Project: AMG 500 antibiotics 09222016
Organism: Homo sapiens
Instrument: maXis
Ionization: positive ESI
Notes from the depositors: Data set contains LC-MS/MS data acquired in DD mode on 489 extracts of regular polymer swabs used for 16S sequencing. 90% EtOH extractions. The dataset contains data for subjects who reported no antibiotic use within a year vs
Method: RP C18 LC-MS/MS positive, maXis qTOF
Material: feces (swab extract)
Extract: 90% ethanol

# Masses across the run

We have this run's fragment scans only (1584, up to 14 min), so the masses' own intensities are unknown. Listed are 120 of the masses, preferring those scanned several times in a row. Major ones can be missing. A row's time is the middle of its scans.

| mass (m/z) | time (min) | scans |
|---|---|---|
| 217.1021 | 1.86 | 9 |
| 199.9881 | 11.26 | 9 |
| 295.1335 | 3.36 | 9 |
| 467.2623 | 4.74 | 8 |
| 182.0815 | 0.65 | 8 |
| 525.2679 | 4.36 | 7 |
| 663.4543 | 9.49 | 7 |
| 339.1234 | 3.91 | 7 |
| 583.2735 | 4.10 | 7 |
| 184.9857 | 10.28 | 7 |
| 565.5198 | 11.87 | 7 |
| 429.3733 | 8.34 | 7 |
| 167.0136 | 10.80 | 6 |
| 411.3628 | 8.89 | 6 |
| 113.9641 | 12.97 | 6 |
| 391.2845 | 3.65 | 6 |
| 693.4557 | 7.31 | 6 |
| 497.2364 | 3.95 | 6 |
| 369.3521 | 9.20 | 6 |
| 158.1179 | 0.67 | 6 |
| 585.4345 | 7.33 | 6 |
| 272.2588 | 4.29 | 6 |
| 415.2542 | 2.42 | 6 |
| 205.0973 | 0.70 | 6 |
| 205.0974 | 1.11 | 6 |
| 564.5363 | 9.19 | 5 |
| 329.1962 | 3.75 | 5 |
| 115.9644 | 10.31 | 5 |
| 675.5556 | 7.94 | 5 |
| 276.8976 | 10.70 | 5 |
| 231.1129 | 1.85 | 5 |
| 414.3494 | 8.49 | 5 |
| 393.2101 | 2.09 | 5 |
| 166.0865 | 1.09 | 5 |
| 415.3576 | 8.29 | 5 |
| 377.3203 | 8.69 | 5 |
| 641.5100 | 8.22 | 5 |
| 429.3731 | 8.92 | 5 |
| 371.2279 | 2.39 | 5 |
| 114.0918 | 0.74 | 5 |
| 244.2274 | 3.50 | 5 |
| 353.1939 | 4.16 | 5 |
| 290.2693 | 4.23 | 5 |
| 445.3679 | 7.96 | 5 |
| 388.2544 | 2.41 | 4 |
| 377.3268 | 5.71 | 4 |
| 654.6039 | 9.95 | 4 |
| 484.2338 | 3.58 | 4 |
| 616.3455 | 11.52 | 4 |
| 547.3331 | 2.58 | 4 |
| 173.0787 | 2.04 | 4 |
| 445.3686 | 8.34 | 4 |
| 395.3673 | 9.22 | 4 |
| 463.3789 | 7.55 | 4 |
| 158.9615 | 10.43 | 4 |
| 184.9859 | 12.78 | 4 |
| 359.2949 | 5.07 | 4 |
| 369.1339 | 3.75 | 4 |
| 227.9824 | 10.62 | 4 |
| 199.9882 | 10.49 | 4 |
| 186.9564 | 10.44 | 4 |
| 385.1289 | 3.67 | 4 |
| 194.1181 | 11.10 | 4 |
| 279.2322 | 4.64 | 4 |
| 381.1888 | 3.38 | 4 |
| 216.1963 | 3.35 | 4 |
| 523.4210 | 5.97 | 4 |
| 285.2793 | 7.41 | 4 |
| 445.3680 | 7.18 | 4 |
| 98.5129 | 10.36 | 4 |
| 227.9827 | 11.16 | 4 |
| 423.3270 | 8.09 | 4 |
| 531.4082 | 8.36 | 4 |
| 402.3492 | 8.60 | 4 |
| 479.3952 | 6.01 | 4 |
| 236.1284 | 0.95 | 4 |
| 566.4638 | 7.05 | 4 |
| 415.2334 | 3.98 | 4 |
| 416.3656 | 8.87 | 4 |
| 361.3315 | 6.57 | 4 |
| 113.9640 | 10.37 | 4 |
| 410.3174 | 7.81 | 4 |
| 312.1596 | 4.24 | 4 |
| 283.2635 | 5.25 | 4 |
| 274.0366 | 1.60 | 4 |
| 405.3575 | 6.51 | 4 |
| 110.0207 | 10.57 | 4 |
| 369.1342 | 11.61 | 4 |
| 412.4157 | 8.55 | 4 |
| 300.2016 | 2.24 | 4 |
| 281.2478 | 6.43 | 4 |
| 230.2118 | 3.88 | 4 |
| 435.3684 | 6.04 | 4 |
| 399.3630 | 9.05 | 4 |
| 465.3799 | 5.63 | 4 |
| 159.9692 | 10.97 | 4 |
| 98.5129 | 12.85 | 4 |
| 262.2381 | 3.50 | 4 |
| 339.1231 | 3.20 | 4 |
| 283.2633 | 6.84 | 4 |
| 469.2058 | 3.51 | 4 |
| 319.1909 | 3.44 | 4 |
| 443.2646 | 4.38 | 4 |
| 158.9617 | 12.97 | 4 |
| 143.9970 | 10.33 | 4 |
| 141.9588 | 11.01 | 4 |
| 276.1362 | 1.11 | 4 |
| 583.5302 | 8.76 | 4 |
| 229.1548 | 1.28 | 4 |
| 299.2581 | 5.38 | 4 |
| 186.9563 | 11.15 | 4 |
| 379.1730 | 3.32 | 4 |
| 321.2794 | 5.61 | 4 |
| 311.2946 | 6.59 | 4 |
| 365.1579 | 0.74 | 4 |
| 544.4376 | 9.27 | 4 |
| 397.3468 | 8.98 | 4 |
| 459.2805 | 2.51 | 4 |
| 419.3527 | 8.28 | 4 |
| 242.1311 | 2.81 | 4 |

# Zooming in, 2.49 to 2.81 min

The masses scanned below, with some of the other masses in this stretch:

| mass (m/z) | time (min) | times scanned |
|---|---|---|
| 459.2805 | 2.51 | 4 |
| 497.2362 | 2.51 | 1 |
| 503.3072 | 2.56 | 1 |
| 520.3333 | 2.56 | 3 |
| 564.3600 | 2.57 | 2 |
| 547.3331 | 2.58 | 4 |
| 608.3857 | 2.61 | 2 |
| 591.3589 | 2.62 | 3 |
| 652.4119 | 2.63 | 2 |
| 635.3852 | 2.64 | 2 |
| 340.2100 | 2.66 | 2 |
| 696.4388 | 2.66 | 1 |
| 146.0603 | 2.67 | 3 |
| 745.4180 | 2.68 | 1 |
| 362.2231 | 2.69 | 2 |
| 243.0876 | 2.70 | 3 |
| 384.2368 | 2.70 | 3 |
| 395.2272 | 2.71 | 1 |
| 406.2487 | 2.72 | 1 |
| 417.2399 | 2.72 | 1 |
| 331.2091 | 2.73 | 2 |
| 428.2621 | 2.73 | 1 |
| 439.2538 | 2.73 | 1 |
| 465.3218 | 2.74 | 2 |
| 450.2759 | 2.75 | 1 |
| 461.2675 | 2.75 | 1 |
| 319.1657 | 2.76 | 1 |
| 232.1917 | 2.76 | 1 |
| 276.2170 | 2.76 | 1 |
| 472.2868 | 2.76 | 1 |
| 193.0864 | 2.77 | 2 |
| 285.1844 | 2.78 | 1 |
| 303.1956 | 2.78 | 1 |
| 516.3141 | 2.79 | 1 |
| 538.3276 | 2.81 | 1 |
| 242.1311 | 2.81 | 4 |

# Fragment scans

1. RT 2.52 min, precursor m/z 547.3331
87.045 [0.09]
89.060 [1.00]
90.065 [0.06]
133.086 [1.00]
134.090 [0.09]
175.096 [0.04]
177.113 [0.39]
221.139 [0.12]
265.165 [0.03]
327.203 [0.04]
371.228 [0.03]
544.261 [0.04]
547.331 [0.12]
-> [M+H]+ of C24H50O13; best candidate, uncertain: dodecaethylene glycol, OCCOCCOCCOCCOCCOCCOCCOCCOCCOCCOCCOCCO. Likely class: Organooxygen compounds.
Ranked candidates for C24H50O13 [M+H]+: dodecaethylene glycol, OCCOCCOCCOCCOCCOCCOCCOCCOCCOCCOCCOCCO 69% | other 31%

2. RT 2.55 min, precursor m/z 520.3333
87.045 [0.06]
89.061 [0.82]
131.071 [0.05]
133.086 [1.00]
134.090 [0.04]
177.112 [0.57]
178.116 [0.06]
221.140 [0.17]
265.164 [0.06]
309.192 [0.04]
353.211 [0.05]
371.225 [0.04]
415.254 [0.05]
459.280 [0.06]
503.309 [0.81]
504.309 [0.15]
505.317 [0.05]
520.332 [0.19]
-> Likely undecaethylene glycol, OCCOCCOCCOCCOCCOCCOCCOCCOCCOCCOCCO (C22H46O12, [M+NH4]+).
Ranked candidates for C22H46O12 [M+NH4]+: undecaethylene glycol, OCCOCCOCCOCCOCCOCCOCCOCCOCCOCCOCCO 85% | other 15%

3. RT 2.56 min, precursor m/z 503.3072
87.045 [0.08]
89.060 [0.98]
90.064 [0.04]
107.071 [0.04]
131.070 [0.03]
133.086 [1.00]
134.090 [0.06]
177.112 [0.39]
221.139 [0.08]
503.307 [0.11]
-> Comes out with scan 2, and together they fit one molecule, C22H46O12, as [M+NH4]+ there and [M+H]+ here. C22H46O12, seen as [M+H]+. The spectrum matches undecaethylene glycol, OCCOCCOCCOCCOCCOCCOCCOCCOCCOCCOCCO (MSI level 2).

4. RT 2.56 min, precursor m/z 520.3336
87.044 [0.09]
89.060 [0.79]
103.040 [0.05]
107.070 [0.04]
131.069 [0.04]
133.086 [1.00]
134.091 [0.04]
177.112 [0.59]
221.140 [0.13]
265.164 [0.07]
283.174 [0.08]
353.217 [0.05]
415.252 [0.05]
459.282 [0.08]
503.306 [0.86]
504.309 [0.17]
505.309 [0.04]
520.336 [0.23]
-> Likely undecaethylene glycol, OCCOCCOCCOCCOCCOCCOCCOCCOCCOCCOCCO (C22H46O12, [M+NH4]+).
Ranked candidates for C22H46O12 [M+NH4]+: undecaethylene glycol, OCCOCCOCCOCCOCCOCCOCCOCCOCCOCCOCCO 85% | other 15%

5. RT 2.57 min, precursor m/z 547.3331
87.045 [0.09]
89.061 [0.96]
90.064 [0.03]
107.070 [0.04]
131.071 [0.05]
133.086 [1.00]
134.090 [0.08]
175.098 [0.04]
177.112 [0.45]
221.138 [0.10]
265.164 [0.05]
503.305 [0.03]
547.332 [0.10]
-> Likely dodecaethylene glycol, OCCOCCOCCOCCOCCOCCOCCOCCOCCOCCOCCOCCO (C24H50O13, [M+H]+).
Ranked candidates for C24H50O13 [M+H]+: dodecaethylene glycol, OCCOCCOCCOCCOCCOCCOCCOCCOCCOCCOCCOCCO 71% | other 29%

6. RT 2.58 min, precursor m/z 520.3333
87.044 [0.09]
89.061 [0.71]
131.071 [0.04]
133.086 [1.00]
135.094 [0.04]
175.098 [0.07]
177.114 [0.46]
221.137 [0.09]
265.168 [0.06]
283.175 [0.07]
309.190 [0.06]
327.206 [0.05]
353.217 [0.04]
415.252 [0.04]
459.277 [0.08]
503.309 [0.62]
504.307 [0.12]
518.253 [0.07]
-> Likely undecaethylene glycol, OCCOCCOCCOCCOCCOCCOCCOCCOCCOCCOCCO (C22H46O12, [M+NH4]+). This scan alone may not settle the call.
Ranked candidates for C22H46O12 [M+NH4]+: undecaethylene glycol, OCCOCCOCCOCCOCCOCCOCCOCCOCCOCCOCCO 78% | other 22%

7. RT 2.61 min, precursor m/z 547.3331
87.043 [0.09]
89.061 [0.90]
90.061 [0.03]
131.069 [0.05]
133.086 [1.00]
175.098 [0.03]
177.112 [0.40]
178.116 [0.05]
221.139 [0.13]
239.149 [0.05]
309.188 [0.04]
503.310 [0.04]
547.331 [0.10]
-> Likely dodecaethylene glycol, OCCOCCOCCOCCOCCOCCOCCOCCOCCOCCOCCOCCO (C24H50O13, [M+H]+). This scan alone may not settle the call.
Ranked candidates for C24H50O13 [M+H]+: dodecaethylene glycol, OCCOCCOCCOCCOCCOCCOCCOCCOCCOCCOCCOCCO 77% | OCCOCCOCCOCCOCCOCCCCOCCOCCOCCOCCOCCOO 7% | other 16%

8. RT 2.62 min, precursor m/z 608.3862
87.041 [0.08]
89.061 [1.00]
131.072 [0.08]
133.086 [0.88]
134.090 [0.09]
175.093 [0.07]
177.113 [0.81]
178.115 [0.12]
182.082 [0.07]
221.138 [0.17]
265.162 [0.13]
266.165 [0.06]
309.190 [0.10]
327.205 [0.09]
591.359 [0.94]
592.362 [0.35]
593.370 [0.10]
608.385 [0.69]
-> Likely HO-PEG13-OH, OCCOCCOCCOCCOCCOCCOCCOCCOCCOCCOCCOCCOCCO (C26H54O14, [M+NH4]+). Likely class: Organooxygen compounds.
Ranked candidates for C26H54O14 [M+NH4]+: HO-PEG13-OH, OCCOCCOCCOCCOCCOCCOCCOCCOCCOCCOCCOCCOCCO 86% | other 14%

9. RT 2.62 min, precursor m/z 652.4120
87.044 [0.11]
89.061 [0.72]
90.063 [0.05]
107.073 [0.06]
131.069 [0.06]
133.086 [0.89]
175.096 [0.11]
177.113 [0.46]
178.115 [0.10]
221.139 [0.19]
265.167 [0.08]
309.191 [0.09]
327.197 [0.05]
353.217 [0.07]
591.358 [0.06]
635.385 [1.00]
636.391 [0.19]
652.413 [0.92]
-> Mass differences fit NH3 to 635.385. Likely HO-PEG14-OH, OCCOCCOCCOCCOCCOCCOCCOCCOCCOCCOCCOCCOCCOCCO (C28H58O15, [M+NH4]+).
Ranked candidates for C28H58O15 [M+NH4]+: HO-PEG14-OH, OCCOCCOCCOCCOCCOCCOCCOCCOCCOCCOCCOCCOCCOCCO 84% | other 16%

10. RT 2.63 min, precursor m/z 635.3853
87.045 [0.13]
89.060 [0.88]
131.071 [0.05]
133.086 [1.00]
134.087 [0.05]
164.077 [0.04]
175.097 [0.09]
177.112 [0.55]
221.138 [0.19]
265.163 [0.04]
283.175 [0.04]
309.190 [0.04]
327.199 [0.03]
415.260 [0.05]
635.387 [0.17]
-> Elutes with scan 9, and together they fit one molecule, C28H58O15, as [M+NH4]+ there and [M+H]+ here. Likely HO-PEG14-OH, OCCOCCOCCOCCOCCOCCOCCOCCOCCOCCOCCOCCOCCOCCO (C28H58O15, [M+H]+).
Ranked candidates for C28H58O15 [M+H]+: HO-PEG14-OH, OCCOCCOCCOCCOCCOCCOCCOCCOCCOCCOCCOCCOCCOCCO 79% | other 21%

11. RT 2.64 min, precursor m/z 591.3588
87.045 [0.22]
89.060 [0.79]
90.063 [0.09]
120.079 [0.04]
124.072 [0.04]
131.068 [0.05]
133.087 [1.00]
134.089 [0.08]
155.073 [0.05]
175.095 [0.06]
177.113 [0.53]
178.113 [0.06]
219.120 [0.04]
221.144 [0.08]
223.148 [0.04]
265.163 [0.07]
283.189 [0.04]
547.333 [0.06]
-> Comes out with scan 8, and together they fit one molecule, C26H54O14, as [M+NH4]+ there and [M+H]+ here. Likely HO-PEG13-OH, OCCOCCOCCOCCOCCOCCOCCOCCOCCOCCOCCOCCOCCO (C26H54O14, [M+H]+). This scan alone may not settle the call.
Ranked candidates for C26H54O14 [M+H]+: HO-PEG13-OH, OCCOCCOCCOCCOCCOCCOCCOCCOCCOCCOCCOCCOCCO 87% | other 13%

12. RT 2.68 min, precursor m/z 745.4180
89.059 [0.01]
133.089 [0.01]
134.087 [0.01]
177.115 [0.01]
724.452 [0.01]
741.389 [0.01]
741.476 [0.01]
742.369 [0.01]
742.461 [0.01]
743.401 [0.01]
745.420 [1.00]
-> Ion formula probably C32H66NaO17+. This scan alone may not settle the call.

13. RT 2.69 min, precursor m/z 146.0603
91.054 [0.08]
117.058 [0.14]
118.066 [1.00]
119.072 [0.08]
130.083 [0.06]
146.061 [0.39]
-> The ion is C9H8NO+.

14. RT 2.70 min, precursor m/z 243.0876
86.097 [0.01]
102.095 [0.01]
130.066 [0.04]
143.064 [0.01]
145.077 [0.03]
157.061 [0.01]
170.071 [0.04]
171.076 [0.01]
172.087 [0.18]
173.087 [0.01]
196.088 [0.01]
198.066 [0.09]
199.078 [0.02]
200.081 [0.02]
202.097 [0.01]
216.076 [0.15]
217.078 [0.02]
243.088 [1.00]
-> C12H10N4O2, seen as [M+H]+; assigned to lumichrome, Cc1cc2nc3[nH]c(=O)[nH]c(=O)c3nc2cc1C.
Ranked candidates for C12H10N4O2 [M+H]+: lumichrome, Cc1cc2nc3[nH]c(=O)[nH]c(=O)c3nc2cc1C 90% | other 10%

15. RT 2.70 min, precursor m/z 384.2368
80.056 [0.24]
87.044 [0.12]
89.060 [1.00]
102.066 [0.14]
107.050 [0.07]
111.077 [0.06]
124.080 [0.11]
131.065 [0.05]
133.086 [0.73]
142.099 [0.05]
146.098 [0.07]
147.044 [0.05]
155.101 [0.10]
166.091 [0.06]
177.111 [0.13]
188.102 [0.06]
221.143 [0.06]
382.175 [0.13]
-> Fragments with one fitting formula: 133.086 C6H13O3+, 107.050 C7H7O+, 102.066 C3H8N3O+, 89.060 C4H9O2+, 87.044 C4H7O2+. No confident formula. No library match.

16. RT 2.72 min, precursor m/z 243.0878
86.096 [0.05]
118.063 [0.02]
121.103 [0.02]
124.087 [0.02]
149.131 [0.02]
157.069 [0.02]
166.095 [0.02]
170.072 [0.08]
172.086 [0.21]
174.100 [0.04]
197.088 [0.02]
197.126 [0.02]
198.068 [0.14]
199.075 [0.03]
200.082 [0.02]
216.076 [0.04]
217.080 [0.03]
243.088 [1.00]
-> Mass differences fit HNCO to 200.082, CH3NO to 198.068. The ion is C12H11N4O2+.

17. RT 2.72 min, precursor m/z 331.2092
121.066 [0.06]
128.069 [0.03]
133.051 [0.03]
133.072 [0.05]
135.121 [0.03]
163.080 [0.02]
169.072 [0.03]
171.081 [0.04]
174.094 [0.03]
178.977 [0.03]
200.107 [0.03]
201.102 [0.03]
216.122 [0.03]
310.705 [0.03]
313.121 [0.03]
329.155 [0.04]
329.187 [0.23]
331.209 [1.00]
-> Ion formula probably C15H32NaO6+. This ion alone may not settle the call.

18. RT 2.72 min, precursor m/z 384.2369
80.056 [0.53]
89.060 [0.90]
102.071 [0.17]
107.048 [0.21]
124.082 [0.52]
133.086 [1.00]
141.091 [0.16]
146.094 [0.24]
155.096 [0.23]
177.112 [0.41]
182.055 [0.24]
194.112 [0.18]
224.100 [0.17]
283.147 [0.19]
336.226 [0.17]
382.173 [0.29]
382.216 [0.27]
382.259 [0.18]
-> Fragments with one fitting formula: 141.091 C8H13O2+, 133.086 C6H13O3+, 89.060 C4H9O2+. No confident formula. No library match.

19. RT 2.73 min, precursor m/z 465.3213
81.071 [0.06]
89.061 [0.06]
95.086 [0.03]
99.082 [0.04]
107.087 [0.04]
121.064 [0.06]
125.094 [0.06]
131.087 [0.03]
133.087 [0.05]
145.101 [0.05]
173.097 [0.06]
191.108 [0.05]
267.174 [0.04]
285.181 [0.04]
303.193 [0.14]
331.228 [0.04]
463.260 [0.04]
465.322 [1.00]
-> C27H45O6+; most likely C27H44O6 as [M+H]+. No structure assigned.

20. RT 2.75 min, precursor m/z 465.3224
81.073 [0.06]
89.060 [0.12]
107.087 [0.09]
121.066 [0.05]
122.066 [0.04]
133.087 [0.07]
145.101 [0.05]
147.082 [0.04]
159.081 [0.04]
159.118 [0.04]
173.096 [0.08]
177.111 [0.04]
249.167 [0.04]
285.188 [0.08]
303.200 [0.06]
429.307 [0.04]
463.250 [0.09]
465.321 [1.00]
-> Ion formula probably C27H45O6+. This scan alone may not settle the call.

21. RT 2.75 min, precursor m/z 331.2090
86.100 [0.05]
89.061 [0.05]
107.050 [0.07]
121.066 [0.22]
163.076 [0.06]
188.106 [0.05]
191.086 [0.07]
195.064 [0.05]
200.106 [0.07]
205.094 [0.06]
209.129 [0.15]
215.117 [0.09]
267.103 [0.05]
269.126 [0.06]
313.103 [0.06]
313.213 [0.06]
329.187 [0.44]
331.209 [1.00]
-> Ion formula probably C15H32NaO6+. This ion alone may not settle the call.

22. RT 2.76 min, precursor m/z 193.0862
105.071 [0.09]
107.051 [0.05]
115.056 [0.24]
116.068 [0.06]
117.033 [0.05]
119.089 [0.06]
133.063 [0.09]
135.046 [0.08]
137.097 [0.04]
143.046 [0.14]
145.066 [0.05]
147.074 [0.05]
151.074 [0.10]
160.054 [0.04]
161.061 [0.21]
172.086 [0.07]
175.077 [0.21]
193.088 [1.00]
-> Mass differences fit H2O to 175.077, CH4O to 161.061. Fragments with one fitting formula: 137.097 C9H13O+, 105.071 C8H9+. No confident formula. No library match.

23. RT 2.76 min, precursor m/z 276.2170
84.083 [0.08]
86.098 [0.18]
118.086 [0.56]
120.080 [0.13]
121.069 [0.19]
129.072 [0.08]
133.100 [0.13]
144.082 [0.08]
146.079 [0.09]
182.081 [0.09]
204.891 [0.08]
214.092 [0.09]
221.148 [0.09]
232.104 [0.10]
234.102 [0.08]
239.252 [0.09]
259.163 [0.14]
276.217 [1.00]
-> Ion formula probably C14H30NO4+.

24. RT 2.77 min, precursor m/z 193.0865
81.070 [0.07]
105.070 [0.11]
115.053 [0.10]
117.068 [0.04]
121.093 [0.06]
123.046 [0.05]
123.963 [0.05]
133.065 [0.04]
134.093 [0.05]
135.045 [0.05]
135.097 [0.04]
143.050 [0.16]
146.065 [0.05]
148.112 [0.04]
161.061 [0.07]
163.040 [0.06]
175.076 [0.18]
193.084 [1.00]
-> Mass differences fit H2O to 175.076, CH4O to 161.061, C2H4O2 to 133.065. Fragments with one fitting formula: 105.070 C8H9+, 81.070 C6H9+. Formula candidates: C11H13O3+, score 0.81. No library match.

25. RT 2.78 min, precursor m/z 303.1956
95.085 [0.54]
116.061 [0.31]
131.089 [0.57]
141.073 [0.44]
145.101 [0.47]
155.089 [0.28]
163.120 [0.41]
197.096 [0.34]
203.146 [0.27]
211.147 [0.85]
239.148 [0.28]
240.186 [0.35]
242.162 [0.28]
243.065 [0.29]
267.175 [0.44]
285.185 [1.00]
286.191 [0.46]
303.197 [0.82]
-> Mass differences fit H2O to 285.185, 2 H2O to 267.175. The ion is C19H27O3+.

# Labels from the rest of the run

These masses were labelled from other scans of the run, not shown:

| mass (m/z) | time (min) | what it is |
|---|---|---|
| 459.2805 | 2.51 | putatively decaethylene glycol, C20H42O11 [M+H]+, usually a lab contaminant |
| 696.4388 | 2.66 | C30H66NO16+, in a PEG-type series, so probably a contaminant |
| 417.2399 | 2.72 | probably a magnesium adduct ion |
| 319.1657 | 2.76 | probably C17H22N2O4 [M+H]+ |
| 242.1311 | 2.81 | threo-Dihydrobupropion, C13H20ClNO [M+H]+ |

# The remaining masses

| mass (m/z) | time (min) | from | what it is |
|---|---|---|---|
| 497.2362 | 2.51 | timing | probably [M+K]+ of the molecule that gives 459.2805 (putatively decaethylene glycol), usually a lab contaminant |
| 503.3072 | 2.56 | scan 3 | putatively undecaethylene glycol, C22H46O12 [M+H]+, usually a lab contaminant |
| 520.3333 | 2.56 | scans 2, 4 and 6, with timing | probably [M+NH4]+ of the molecule that gives 503.3072 (putatively undecaethylene glycol), usually a lab contaminant |
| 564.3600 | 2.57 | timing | probably [M+NH4]+ of the molecule that gives 547.3331 (likely dodecaethylene glycol), usually a lab contaminant |
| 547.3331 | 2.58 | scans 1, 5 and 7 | likely dodecaethylene glycol, C24H50O13 [M+H]+, usually a lab contaminant |
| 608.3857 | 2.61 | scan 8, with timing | probably [M+NH4]+ of the molecule that gives 591.3589 (likely HO-PEG13-OH), usually a lab contaminant |
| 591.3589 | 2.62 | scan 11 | likely HO-PEG13-OH, C26H54O14 [M+H]+, usually a lab contaminant |
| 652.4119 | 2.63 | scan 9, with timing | probably [M+NH4]+ of the molecule that gives 635.3852 (likely HO-PEG14-OH), usually a lab contaminant |
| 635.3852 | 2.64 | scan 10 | likely HO-PEG14-OH, C28H58O15 [M+H]+, usually a lab contaminant |
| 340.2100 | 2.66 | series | likely a PEG-type polymer or detergent, in a series 44.026 Da apart in neutral mass |
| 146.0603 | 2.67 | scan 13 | C9H8NO+ |
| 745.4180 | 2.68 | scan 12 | tentatively C32H66NaO17+ |
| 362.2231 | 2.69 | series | likely a PEG-type polymer or detergent, in a series 44.026 Da apart in neutral mass |
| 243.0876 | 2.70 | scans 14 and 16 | lumichrome, C12H10N4O2 [M+H]+ |
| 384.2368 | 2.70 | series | likely a PEG-type polymer or detergent, in a series 44.026 Da apart in neutral mass |
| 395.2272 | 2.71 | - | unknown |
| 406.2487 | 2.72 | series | likely a PEG-type polymer or detergent, in a series 44.026 Da apart in neutral mass |
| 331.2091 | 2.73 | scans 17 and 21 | tentatively C15H32NaO6+ |
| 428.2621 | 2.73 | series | likely a PEG-type polymer or detergent, in a series 44.026 Da apart in neutral mass |
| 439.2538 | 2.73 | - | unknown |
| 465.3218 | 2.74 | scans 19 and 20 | probably C27H44O6 [M+H]+ |
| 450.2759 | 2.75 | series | likely a PEG-type polymer or detergent, in a series 44.026 Da apart in neutral mass |
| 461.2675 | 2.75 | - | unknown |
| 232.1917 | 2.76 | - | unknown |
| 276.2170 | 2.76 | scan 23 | tentatively C14H30NO4+ |
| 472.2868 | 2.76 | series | likely a PEG-type polymer or detergent, in a series 44.026 Da apart in neutral mass |
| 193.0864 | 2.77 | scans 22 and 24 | unknown |
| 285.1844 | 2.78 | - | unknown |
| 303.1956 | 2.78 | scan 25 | probably C19H27O3+ |
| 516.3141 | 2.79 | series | likely a PEG-type polymer or detergent, in a series 44.026 Da apart in neutral mass |
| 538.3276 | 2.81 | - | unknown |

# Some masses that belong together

- At 2.51 min, 2 masses probably come from one molecule, putatively decaethylene glycol (C20H42O11), usually a lab contaminant: 459.2805 [M+H]+ and 497.2362 [M+K]+.
- At 2.56 min, 2 masses probably come from one molecule, putatively undecaethylene glycol (C22H46O12), usually a lab contaminant: 503.3072 [M+H]+ and 520.3333 [M+NH4]+.
- At 2.58 min, 2 masses probably come from one molecule, likely dodecaethylene glycol (C24H50O13), usually a lab contaminant: 547.3331 [M+H]+ and 564.3600 [M+NH4]+.
- At 2.62 min, 2 masses probably come from one molecule, likely HO-PEG13-OH (C26H54O14), usually a lab contaminant: 591.3589 [M+H]+ and 608.3857 [M+NH4]+.
- At 2.64 min, 2 masses probably come from one molecule, likely HO-PEG14-OH (C28H58O15), usually a lab contaminant: 635.3852 [M+H]+ and 652.4119 [M+NH4]+.